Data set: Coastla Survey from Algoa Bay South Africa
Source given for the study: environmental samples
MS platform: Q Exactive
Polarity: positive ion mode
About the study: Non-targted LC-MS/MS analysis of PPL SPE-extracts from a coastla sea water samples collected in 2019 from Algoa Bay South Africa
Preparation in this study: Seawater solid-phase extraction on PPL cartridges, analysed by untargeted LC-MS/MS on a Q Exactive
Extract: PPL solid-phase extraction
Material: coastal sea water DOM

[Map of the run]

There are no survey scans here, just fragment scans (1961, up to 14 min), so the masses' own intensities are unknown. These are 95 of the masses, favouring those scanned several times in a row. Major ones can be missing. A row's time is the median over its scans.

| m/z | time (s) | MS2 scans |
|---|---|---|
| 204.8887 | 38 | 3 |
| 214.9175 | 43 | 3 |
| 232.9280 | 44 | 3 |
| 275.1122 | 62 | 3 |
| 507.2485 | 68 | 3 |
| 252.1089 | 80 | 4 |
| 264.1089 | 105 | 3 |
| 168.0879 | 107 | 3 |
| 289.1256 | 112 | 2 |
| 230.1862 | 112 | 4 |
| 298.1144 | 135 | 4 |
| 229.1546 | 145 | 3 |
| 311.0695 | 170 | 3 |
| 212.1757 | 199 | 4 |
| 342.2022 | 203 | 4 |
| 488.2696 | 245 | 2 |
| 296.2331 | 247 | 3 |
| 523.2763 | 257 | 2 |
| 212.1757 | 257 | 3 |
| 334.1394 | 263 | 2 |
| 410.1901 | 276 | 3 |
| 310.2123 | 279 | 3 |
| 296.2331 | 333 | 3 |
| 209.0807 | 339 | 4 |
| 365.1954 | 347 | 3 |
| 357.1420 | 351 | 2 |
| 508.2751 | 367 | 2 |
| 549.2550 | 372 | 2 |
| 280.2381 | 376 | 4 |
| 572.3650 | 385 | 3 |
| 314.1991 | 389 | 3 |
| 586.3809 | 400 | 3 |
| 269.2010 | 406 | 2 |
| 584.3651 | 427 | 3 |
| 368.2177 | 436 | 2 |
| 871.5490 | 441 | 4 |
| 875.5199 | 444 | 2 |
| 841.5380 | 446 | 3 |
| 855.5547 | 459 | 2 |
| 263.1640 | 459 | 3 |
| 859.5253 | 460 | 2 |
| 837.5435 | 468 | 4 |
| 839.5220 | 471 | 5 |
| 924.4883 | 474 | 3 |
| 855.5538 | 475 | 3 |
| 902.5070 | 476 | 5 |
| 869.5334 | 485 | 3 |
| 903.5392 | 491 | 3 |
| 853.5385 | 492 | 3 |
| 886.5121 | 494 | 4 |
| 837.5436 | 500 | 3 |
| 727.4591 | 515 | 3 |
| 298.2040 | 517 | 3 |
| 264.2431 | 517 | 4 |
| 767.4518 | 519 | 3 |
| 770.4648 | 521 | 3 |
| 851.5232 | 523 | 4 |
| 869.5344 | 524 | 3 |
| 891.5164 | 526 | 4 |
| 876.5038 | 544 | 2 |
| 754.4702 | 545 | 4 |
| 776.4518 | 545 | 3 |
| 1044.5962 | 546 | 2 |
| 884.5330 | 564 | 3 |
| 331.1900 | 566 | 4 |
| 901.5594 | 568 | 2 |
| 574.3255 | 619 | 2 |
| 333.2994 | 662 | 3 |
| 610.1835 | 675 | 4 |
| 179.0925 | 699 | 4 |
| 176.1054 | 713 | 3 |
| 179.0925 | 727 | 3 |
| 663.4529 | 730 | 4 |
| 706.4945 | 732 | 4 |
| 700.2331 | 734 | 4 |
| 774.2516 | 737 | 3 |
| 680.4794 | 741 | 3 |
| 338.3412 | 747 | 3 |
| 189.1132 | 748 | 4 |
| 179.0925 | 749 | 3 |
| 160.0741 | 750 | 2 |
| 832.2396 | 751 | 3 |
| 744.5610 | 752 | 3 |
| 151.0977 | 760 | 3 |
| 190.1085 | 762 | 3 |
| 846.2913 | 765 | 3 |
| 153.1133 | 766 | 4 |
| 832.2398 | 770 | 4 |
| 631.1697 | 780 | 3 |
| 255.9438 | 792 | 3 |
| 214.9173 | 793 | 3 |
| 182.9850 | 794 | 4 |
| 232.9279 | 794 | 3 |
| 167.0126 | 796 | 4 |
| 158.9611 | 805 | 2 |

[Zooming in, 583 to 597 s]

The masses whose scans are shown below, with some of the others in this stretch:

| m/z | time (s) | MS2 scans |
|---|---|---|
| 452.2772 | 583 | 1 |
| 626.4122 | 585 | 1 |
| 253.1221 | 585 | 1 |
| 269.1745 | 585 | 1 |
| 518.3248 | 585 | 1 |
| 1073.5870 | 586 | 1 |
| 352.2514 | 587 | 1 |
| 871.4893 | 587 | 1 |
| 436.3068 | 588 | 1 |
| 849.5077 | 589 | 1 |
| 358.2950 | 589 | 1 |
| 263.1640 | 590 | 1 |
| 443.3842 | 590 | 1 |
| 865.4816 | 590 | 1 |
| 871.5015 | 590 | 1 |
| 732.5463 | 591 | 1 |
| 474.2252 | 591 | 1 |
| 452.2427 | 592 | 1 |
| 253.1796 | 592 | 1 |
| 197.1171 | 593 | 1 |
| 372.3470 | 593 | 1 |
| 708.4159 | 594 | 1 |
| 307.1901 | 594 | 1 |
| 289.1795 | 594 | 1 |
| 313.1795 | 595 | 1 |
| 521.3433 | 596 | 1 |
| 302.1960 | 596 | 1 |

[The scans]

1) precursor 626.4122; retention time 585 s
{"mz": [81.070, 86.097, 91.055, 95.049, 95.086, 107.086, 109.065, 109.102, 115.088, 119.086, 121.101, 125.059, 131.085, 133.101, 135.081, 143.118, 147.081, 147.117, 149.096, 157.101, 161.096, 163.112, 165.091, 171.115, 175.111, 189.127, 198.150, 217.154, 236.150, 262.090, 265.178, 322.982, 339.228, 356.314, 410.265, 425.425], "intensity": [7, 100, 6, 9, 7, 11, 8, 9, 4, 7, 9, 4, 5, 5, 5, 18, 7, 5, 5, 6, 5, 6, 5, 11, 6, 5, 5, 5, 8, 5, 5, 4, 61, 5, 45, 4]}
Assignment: Fragment formulas: 410.265 C21H36N3O5+, 143.118 C7H15N2O+, 86.097 C5H12N+. Tentative composition C31H56N5O8+.

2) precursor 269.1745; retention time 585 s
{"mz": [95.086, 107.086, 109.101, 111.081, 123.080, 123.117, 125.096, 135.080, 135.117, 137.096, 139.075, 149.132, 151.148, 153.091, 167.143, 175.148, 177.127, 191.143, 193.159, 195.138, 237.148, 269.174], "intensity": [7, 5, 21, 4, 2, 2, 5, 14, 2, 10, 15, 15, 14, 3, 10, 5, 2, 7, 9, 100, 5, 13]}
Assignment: Fragments: 195.138 C12H19O2+, 109.101 C8H13+. The ion is C15H25O4+.

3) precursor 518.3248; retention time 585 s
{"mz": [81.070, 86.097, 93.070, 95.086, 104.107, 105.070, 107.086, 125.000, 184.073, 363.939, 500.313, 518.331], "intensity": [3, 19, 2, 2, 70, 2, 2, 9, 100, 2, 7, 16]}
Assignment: Fragments: 500.313 C26H47NO6P+, 184.073 C5H15NO4P+, 125.000 C2H6O4P+, 104.107 C5H14NO+, 86.097 C5H12N+. Level 3: LPC 18:3 | C26H48NO7P | [M+H]+.

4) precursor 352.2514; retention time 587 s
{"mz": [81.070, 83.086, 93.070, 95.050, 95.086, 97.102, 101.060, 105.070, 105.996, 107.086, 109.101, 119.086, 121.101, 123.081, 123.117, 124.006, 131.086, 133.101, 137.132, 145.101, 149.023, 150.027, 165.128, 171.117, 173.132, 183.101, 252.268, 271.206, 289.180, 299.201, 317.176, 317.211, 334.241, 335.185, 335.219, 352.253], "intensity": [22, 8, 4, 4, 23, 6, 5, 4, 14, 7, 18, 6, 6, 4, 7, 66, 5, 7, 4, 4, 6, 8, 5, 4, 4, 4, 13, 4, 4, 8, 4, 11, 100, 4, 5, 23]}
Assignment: Assigned product ions: 334.241 C17H36NO3S+, 124.006 C2H6NO3S+, 109.101 C8H13+, 105.996 C2H4NO2S+, 95.086 C7H11+, 81.070 C6H9+. C17H38NO4S+; most likely C17H37NO4S as [M+H]+. No structure assigned.

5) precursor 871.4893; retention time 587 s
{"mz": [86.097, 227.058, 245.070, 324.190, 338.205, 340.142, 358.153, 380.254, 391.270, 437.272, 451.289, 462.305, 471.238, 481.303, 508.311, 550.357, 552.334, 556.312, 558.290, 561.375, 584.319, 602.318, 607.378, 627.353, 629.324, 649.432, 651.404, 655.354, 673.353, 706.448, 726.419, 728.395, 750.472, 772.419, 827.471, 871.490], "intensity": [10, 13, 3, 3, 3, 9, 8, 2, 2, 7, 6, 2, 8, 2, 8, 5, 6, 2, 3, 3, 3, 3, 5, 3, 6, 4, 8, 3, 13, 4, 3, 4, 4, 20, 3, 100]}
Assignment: Fragments with one fitting formula: 86.097 C5H12N+. Possible markers: 86.097 (leucine or isoleucine immonium).

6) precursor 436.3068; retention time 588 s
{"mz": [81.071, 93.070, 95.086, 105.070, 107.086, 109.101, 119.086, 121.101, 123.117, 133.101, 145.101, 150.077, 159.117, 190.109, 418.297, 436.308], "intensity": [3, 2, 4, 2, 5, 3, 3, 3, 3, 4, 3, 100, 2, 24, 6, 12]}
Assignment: Peaks explained: 418.297 C26H36N5+, 190.109 C9H12N5+, 150.077 C6H8N5+, 107.086 C8H11+. C26H38N5O+; most likely C26H38N5O as [M]+. No structure assigned.

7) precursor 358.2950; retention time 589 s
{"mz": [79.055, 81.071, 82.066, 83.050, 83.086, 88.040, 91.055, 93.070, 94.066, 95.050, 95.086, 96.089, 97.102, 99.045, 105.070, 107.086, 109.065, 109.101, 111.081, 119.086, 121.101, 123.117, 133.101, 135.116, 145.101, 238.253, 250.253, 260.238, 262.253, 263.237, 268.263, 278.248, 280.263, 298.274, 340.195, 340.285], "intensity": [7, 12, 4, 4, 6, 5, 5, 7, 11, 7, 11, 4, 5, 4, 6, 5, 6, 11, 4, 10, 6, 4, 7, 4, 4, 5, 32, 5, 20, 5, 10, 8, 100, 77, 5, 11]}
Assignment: Fragment formulas: 298.274 C18H36NO2+, 280.263 C18H34NO+. The ion is C20H40NO4+.

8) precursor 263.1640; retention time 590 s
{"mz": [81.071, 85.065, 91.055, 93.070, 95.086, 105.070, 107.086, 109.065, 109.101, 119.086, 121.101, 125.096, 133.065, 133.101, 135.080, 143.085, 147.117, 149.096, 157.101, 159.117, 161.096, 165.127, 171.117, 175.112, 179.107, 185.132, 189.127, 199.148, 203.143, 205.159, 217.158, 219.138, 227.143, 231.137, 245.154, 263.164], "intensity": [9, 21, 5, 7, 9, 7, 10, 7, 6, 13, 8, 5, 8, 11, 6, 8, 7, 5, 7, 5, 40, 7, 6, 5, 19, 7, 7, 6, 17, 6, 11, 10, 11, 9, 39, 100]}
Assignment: Fragment formulas: 245.154 C16H21O2+, 161.096 C11H13O+, 85.065 C5H9O+. The ion is C16H23O3+.

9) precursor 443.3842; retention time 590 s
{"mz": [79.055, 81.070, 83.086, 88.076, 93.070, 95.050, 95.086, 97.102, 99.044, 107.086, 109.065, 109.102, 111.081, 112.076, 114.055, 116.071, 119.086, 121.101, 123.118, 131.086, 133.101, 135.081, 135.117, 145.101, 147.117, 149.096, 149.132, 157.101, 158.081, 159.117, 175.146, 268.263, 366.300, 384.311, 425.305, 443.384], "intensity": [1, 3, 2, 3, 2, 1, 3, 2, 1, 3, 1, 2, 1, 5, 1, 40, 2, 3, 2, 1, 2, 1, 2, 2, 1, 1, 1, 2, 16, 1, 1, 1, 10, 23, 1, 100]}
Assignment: Losses from the precursor: C3H9N to 384.311. Ranked ion formulas (unconfirmed): C25H51N2O4+ 0.82. Top candidate: [M+H]+ of C25H50N2O4. Assuming C25H51N2O4+: assigned product ions: 384.311 C22H42NO4+, 158.081 C7H12NO3+, 116.071 C5H10NO2+.

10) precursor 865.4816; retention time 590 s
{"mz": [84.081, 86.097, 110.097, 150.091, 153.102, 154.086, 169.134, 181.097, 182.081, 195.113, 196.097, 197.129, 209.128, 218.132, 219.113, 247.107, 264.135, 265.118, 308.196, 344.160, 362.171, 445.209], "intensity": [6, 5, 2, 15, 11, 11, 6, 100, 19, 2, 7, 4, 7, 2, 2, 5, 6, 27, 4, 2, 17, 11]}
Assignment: Fragments with one fitting formula: 169.134 C9H17N2O+, 150.091 C9H12NO+, 86.097 C5H12N+, 84.081 C5H10N+.

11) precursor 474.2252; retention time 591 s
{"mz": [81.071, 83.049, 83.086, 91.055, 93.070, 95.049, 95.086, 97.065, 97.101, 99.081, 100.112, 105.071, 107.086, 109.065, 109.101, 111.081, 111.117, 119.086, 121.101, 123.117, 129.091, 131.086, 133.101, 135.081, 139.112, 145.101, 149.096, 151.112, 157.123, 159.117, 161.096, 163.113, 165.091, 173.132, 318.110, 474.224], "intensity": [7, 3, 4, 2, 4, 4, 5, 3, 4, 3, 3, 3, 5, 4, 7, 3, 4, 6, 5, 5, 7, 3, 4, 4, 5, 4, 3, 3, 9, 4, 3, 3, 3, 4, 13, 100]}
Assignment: Fragments with one fitting formula: 157.123 C9H17O2+, 129.091 C7H13O2+, 119.086 C9H11+, 109.101 C8H13+, 81.071 C6H9+. Ranked ion formulas (unconfirmed): C22H37NO8P+ 0.42.

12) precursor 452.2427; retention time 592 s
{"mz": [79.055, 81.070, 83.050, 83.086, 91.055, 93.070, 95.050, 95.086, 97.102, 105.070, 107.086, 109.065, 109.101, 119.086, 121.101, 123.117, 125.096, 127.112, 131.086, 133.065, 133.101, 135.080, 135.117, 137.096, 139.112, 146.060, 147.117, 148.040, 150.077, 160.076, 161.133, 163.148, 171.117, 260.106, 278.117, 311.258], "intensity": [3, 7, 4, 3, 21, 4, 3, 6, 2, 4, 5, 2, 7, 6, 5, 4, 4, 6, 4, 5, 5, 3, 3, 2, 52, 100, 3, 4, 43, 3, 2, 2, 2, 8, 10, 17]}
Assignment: Assigned product ions: 146.060 C9H8NO+, 139.112 C9H15O+. Tentative composition C27H34NO5+.

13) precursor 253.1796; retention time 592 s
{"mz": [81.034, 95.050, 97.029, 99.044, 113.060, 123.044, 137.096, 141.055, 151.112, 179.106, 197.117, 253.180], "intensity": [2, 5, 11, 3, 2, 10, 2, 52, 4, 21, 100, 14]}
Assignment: Fragments: 197.117 C11H17O3+, 179.106 C11H15O2+, 141.055 C7H9O3+, 97.029 C5H5O2+. C15H25O3+; most likely C15H24O3 as [M+H]+. No structure assigned.
Structure candidates for C15H24O3 [M+H]+, most likely first: 0.09 5,7-ditert-butyl-8-oxabicyclo[3.2.1]octane-3,6-dione, CC(C)(C)C1C(=O)C2(C(C)(C)C)CC(=O)CC1O2; 0.04 CC(C)(C)CC(=O)C=CC=CC(=O)OC(C)(C)C (in silico); 0.87 other

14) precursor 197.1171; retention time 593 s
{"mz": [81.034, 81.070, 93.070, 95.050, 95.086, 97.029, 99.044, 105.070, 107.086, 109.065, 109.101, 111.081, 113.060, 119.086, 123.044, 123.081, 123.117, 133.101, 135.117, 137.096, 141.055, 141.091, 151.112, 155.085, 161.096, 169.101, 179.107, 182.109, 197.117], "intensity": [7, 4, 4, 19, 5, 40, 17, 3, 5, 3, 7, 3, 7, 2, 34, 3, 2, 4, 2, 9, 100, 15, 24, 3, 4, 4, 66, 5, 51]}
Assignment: Fragment formulas: 179.107 C11H15O2+, 141.055 C7H9O3+. The ion is C11H17O3+.

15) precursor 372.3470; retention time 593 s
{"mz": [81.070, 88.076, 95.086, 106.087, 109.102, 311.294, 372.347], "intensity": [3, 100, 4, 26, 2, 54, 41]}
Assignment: Peaks explained: 311.294 C20H39O2+, 88.076 C4H10NO+. C22H46NO3+; most likely C22H45NO3 as [M+H]+. No structure assigned. Likely class: Fatty Acyls.
Structure candidates for C22H45NO3 [M+H]+, most likely first: 0.28 N,N-bis(2-hydroxyethyl)octadecanamide, CCCCCCCCCCCCCCCCCC(=O)N(CCO)CCO; 0.24 2-(2-hydroxyethylamino)ethyl octadecanoate, CCCCCCCCCCCCCCCCCC(=O)OCCNCCO; 0.48 other

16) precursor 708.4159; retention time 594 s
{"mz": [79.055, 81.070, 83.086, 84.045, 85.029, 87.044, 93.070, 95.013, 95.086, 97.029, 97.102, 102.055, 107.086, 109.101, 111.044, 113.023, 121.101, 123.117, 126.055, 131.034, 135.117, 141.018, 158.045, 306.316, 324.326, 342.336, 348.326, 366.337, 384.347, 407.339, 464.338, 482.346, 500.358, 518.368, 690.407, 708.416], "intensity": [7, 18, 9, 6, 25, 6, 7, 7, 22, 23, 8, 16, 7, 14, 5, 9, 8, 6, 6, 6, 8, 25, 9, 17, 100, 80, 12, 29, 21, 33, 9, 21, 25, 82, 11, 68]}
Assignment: Losses from the precursor: H2O to 690.407. Ranked ion formulas (unconfirmed): C34H62NO14+ 0.82. Assuming C34H62NO14+: assigned ions: 518.368 C27H52NO8+, 500.358 C27H50NO7+, 407.339 C22H47O6+, 366.337 C23H44NO2+, 342.336 C21H44NO2+, 324.326 C21H42NO+.

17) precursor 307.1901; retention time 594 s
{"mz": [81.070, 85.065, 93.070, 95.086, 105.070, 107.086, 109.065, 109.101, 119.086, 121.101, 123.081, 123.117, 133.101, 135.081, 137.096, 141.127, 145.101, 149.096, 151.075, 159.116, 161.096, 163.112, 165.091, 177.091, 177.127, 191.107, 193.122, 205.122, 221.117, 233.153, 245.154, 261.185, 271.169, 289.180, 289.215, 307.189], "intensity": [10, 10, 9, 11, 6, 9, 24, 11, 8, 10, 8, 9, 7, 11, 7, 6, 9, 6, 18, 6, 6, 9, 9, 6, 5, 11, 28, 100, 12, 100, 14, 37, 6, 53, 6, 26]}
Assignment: Assigned ions: 289.180 C18H25O3+, 233.153 C15H21O2+, 205.122 C13H17O2+. The ion is C18H27O4+.

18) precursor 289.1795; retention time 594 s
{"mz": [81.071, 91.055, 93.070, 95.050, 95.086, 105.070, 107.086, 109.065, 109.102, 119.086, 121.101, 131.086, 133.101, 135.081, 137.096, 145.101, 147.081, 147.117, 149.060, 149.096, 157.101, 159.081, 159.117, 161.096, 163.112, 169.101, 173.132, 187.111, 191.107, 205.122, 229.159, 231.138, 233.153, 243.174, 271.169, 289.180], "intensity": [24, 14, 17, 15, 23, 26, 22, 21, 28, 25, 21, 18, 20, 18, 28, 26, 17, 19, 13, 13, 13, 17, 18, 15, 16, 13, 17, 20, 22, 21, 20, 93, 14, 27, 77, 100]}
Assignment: Fragments: 271.169 C18H23O2+, 231.138 C15H19O2+, 109.102 C8H13+. The ion is C18H25O3+.

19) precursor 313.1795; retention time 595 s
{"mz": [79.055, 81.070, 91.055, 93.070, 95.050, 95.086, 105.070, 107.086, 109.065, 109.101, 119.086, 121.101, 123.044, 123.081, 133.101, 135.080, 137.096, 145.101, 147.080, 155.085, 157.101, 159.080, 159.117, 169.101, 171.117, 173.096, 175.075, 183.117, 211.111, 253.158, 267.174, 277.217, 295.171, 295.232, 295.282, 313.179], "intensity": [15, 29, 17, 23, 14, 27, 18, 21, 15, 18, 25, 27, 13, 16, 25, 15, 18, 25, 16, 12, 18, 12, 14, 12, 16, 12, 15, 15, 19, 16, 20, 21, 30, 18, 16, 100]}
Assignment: The ion is C20H25O3+.

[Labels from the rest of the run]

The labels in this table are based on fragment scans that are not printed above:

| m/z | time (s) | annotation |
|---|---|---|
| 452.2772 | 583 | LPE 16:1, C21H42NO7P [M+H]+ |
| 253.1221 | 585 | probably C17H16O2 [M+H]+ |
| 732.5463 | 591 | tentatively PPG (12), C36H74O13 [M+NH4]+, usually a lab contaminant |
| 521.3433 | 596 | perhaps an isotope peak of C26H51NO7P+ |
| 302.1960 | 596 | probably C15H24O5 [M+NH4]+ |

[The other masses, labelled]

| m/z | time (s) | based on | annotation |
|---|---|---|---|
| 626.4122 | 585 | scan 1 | tentatively C31H56N5O8+ |
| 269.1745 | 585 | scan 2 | C15H25O4+ |
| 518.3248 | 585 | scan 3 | LPC 18:3, C26H48NO7P [M+H]+ |
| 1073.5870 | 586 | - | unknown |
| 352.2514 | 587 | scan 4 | probably C17H37NO4S [M+H]+ |
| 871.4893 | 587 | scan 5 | unknown |
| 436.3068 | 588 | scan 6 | probably C26H38N5O [M]+ |
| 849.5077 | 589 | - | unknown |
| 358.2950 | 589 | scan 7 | C20H40NO4+ |
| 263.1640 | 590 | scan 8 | C16H23O3+ |
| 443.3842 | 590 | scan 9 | unknown |
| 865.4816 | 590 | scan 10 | unknown |
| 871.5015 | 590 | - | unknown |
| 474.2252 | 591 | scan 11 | unknown |
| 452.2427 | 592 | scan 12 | tentatively C27H34NO5+ |
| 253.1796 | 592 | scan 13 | probably C15H24O3 [M+H]+ |
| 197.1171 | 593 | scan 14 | C11H17O3+ |
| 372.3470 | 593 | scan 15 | probably C22H45NO3 [M+H]+ |
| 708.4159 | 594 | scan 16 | unknown |
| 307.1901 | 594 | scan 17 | C18H27O4+ |
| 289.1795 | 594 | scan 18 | C18H25O3+ |
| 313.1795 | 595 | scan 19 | C20H25O3+ |